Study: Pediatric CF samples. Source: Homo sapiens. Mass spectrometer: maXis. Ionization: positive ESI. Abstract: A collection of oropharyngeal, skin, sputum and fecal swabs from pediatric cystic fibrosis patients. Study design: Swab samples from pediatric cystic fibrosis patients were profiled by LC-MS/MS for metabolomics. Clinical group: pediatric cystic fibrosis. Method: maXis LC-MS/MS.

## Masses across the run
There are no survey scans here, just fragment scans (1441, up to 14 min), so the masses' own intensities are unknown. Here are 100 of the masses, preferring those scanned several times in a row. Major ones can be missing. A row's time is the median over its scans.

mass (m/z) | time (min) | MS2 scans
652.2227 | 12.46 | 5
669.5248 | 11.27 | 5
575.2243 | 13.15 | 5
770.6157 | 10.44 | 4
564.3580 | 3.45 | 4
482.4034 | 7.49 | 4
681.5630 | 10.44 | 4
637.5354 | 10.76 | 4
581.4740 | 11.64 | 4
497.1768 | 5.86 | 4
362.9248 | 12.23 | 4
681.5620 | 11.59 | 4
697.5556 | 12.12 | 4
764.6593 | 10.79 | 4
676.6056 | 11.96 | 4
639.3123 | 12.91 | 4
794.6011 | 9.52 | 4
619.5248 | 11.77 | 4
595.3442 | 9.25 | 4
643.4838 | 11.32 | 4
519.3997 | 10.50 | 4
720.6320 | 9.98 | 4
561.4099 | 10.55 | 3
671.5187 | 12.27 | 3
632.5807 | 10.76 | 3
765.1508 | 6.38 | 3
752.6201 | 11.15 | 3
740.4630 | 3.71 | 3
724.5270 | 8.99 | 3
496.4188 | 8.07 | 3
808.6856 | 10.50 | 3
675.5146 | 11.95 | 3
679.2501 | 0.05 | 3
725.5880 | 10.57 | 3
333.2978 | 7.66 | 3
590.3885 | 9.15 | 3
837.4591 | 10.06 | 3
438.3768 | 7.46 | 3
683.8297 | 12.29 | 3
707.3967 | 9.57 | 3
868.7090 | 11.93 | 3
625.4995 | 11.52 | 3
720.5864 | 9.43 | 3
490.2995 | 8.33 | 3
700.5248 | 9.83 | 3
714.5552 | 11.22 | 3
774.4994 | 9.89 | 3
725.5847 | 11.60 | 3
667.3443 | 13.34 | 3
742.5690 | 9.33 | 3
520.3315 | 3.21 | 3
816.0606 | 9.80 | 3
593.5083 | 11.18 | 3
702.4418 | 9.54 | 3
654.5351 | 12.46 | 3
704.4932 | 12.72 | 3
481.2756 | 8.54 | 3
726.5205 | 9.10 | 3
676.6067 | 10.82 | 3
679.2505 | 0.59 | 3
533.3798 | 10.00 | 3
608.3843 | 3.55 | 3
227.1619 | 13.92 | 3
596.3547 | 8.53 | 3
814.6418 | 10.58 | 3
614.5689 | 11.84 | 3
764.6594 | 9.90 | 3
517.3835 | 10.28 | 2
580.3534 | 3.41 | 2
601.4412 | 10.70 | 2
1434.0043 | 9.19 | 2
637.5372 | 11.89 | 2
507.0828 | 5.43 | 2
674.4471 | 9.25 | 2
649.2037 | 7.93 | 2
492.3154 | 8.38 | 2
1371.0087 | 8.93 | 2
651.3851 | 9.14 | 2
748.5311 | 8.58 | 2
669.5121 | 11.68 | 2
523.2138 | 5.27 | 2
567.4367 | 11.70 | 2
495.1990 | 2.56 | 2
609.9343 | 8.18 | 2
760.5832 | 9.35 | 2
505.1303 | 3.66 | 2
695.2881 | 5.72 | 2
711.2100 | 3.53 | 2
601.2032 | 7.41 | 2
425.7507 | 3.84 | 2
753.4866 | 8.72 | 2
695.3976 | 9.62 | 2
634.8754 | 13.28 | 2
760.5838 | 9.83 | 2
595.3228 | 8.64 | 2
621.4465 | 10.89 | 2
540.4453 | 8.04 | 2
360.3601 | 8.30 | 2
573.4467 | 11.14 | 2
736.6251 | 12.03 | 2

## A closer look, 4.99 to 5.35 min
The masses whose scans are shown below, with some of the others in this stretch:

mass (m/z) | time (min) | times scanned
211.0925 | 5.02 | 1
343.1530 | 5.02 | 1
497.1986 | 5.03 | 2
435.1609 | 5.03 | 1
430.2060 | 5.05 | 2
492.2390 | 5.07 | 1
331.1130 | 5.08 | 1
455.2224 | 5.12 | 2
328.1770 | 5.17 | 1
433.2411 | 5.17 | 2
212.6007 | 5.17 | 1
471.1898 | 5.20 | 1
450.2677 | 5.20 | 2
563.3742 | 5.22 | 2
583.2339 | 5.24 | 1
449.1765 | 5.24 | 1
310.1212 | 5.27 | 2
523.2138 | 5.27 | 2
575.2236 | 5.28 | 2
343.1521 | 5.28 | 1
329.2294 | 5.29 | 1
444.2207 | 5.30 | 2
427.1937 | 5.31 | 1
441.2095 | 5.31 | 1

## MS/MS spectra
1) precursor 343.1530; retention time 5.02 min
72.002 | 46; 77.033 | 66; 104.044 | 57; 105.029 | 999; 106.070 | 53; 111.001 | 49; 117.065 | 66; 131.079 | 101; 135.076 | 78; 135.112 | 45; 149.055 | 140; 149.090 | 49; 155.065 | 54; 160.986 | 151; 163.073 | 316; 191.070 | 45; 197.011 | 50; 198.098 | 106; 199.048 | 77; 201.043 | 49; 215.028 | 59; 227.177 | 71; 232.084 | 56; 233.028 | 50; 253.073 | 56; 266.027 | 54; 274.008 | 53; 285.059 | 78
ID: Ion formula C20H23O5+; adduct and structure open. Some main peaks are unassigned, so the spectrum may be mixed.

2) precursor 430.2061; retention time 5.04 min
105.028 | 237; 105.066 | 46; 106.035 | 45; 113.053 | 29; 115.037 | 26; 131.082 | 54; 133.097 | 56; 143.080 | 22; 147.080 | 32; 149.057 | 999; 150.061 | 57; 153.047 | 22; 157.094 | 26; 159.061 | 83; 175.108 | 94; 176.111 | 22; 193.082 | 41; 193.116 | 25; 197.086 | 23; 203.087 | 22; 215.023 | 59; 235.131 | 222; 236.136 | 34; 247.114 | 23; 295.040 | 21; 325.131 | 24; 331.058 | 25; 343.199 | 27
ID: Ion formula probably C20H32NO9+. This ion alone may not settle the call. Some main peaks are unassigned, so the spectrum may be mixed.

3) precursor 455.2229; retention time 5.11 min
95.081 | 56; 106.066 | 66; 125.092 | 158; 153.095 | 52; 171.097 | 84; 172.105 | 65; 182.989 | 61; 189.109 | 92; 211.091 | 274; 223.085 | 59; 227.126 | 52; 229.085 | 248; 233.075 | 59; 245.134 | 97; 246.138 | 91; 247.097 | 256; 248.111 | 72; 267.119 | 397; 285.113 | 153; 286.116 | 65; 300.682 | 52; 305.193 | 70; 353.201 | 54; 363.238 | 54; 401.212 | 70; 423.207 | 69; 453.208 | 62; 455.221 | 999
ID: Ion formula probably C21H36NaO9+. This ion alone may not settle the call.

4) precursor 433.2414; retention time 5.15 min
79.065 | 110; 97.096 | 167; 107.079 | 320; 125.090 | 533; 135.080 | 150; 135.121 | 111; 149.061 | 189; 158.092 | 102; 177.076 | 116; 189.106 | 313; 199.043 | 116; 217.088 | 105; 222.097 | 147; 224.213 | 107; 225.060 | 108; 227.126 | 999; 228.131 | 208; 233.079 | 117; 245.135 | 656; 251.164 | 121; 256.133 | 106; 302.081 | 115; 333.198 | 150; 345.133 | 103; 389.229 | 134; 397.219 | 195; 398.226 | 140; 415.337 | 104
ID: Ion formula probably C21H37O9+. A better scan would help confirm this. Some main peaks are unassigned, so the spectrum may be mixed.

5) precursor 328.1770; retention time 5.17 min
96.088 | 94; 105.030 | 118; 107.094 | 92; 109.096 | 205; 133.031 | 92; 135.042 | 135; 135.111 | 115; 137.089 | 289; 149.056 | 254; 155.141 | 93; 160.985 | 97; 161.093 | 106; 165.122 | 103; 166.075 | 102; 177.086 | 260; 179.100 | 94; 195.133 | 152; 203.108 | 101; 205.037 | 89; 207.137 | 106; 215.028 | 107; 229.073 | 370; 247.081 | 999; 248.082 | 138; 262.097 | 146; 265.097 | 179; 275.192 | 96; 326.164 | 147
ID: No confident match or formula.

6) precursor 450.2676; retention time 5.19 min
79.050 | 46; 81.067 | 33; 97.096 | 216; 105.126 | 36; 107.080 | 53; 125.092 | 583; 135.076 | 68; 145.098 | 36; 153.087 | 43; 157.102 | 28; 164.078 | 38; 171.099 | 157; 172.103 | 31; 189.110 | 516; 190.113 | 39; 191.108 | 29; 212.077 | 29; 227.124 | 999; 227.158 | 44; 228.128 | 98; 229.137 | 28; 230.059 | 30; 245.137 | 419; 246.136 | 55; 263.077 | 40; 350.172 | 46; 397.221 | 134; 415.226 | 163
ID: Ion formula probably C21H40NO9+. A better scan would help confirm this. Some main peaks are unassigned, so the spectrum may be mixed.

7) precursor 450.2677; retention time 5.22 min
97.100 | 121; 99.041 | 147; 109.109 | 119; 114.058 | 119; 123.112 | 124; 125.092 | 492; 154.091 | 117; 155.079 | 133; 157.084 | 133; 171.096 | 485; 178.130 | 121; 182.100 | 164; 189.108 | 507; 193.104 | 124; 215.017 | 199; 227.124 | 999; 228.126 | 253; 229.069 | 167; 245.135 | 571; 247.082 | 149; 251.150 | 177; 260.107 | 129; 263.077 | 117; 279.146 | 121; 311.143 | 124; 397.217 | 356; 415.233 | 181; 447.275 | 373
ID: Ion formula probably C21H40NO9+. A better scan would help confirm this. Some main peaks are unassigned, so the spectrum may be mixed.

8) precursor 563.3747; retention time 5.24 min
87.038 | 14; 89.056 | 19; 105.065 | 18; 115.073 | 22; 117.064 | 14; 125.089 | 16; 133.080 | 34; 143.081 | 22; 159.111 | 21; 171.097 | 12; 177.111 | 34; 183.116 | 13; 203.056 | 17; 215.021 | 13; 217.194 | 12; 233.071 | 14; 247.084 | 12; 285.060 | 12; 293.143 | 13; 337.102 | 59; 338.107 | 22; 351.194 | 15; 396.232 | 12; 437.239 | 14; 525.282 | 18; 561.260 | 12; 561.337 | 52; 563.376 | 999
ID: Small ions: 143.081 C6H11N2O2+, 105.065 C3H9N2O2+.

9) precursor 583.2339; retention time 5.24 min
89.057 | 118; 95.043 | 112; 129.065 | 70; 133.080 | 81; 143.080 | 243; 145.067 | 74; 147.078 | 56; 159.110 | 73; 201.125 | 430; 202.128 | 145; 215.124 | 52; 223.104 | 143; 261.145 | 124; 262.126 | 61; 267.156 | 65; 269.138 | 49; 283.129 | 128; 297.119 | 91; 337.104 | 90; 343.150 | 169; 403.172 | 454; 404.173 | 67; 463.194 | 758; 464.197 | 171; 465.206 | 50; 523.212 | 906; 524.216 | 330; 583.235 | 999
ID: Ion formula probably C26H40NaO13+. Confidence 0.58.
Peak formulas, by exact mass: 583.235 = C26H40NaO13+ precursor; 523.212 = C24H36NaO11+ (C2H4O2 lost); 465.206 = C22H34NaO9+ (C4H6O4 lost); 403.172 = C20H28NaO7+ (C6H12O6 lost); 343.150 = C18H24NaO5+; 297.119 = C11H21O9+; 283.129 = C16H20NaO3+; 269.138 = C14H21O5+; 267.156 = C13H24NaO4+; 261.145 = C14H22NaO3+; 215.124 = C9H20NaO4+; 201.125 = C12H18NaO+; 147.078 = C8H12NaO+

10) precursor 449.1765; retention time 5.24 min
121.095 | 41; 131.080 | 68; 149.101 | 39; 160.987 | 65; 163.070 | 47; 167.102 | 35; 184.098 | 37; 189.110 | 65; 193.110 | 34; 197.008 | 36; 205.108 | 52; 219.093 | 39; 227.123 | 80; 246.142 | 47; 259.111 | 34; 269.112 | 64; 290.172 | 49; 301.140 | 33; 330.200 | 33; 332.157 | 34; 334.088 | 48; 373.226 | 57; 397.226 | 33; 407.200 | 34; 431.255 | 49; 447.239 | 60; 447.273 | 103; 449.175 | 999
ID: Ion formula probably C21H30NaO9+. A better scan would help confirm this.

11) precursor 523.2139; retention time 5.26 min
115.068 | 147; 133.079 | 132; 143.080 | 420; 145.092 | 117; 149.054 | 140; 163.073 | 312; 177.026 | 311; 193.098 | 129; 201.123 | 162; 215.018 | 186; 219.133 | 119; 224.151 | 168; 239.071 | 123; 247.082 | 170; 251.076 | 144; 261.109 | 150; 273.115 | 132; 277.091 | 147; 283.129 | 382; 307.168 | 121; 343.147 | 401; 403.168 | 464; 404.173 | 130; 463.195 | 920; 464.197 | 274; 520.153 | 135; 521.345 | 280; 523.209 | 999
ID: Precursor loses C2H4O2 to 463.195.

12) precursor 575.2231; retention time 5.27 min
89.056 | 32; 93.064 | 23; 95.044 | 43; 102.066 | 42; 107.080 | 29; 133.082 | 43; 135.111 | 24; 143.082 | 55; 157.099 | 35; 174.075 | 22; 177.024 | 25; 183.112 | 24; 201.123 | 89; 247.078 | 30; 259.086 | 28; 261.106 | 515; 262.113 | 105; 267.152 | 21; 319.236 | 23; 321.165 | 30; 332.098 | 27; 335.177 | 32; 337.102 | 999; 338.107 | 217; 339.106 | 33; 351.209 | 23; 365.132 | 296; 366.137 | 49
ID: Ion formula probably C31H36NaO9+. A better scan would help confirm this.

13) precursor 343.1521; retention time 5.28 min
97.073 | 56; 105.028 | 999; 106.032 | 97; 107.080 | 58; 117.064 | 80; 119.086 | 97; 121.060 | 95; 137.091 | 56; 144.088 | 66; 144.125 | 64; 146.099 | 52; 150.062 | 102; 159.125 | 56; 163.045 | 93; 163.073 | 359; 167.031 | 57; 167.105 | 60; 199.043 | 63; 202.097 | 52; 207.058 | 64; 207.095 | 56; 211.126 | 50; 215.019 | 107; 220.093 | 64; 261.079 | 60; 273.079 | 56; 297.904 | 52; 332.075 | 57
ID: Ion formula probably C20H23O5+. Some main peaks are unassigned, so the spectrum may be mixed.

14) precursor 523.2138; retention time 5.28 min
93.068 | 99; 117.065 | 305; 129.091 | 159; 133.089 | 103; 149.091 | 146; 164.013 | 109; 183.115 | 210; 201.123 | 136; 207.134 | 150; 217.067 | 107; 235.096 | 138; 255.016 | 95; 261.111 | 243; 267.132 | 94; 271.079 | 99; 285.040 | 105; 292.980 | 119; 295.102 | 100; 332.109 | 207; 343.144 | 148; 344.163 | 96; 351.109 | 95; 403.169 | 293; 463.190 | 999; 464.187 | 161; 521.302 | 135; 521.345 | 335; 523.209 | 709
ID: Small ions: 129.091 C7H13O2+.

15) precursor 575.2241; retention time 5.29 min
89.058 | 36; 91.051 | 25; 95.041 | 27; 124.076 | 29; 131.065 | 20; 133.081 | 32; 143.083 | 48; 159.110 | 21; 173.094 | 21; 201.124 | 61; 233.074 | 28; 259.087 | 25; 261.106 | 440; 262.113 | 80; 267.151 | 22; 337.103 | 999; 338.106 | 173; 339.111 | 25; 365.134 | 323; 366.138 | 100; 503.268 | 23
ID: Ion formula probably C31H36NaO9+. Confidence 0.60.
Peak formulas, by exact mass: 365.134 = C20H22NaO5+; 337.103 = C18H18NaO5+; 201.124 = C12H18NaO+

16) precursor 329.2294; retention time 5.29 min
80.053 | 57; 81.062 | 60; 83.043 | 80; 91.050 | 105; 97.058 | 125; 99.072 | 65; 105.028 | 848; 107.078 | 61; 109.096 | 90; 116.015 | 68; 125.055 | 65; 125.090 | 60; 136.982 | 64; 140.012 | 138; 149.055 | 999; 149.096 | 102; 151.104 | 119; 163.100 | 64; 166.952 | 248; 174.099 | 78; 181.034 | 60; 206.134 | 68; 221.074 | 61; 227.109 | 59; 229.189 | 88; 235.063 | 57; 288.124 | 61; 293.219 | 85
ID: Ion formula probably C18H33O5+. A better scan would help confirm this. Some main peaks are unassigned, so the spectrum may be mixed.

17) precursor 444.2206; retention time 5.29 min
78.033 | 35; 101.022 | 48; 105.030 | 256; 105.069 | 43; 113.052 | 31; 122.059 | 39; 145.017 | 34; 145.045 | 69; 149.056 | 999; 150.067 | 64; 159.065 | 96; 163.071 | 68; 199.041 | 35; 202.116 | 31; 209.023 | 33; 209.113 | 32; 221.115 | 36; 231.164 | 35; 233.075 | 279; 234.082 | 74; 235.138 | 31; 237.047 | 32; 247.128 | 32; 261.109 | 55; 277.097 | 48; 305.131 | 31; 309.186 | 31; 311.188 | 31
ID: Ion formula probably C21H34NO9+. This ion alone may not settle the call. Some main peaks are unassigned, so the spectrum may be mixed.

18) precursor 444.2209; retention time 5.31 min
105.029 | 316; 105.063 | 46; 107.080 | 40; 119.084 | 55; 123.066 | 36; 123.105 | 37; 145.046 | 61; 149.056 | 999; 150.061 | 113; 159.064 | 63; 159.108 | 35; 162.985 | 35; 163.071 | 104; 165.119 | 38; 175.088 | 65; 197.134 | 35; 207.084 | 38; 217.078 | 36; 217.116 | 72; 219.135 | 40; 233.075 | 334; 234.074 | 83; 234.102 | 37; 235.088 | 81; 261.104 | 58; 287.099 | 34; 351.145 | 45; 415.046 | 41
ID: Ion formula probably C21H34NO9+. This ion alone may not settle the call. Some main peaks are unassigned, so the spectrum may be mixed.

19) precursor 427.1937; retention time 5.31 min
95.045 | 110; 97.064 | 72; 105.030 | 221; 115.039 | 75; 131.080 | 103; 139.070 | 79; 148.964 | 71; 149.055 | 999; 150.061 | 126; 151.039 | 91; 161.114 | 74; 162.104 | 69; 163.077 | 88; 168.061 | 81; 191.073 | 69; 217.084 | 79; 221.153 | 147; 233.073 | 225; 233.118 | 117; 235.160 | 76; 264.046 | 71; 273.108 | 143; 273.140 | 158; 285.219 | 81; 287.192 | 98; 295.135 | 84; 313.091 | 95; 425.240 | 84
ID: Ion formula probably C21H31O9+. This ion alone may not settle the call. Some main peaks are unassigned, so the spectrum may be mixed.

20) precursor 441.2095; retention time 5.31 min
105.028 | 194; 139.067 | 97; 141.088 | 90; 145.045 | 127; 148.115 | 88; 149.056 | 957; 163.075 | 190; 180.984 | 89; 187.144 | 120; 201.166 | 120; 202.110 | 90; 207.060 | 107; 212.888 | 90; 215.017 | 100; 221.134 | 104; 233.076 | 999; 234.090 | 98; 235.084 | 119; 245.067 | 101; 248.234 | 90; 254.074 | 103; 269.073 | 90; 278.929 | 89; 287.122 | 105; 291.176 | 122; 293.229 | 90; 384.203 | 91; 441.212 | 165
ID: Ion formula probably C23H29N4O5+. A better scan would help confirm this.

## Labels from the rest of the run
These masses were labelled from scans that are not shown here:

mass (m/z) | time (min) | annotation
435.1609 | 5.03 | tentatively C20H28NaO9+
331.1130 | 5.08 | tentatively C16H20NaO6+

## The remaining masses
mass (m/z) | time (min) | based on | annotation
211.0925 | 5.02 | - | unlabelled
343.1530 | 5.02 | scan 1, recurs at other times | probably C20H23O5+ (the spectrum may be mixed) (perhaps background, or a peak's tail)
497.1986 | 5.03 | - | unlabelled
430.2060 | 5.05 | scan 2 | tentatively C20H32NO9+ (the spectrum may be mixed)
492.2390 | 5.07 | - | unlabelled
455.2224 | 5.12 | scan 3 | tentatively C21H36NaO9+
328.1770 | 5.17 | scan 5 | unlabelled
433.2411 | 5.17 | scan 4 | tentatively C21H37O9+ (the spectrum may be mixed)
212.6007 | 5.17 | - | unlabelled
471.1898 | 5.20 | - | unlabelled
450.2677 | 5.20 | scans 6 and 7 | tentatively C21H40NO9+ (the spectrum may be mixed)
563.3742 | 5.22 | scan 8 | unlabelled
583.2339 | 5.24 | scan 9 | tentatively C26H40NaO13+
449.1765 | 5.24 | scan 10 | tentatively C21H30NaO9+
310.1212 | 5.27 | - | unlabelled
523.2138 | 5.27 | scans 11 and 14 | unlabelled
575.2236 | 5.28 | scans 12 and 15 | tentatively C31H36NaO9+
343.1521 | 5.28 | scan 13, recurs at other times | tentatively C20H23O5+ (the spectrum may be mixed) (perhaps background, or a peak's tail)
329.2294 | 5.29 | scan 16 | tentatively C18H33O5+ (the spectrum may be mixed)
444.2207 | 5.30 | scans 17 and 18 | tentatively C21H34NO9+ (the spectrum may be mixed)
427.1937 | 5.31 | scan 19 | tentatively C21H31O9+ (the spectrum may be mixed)
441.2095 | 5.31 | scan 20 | tentatively C23H29N4O5+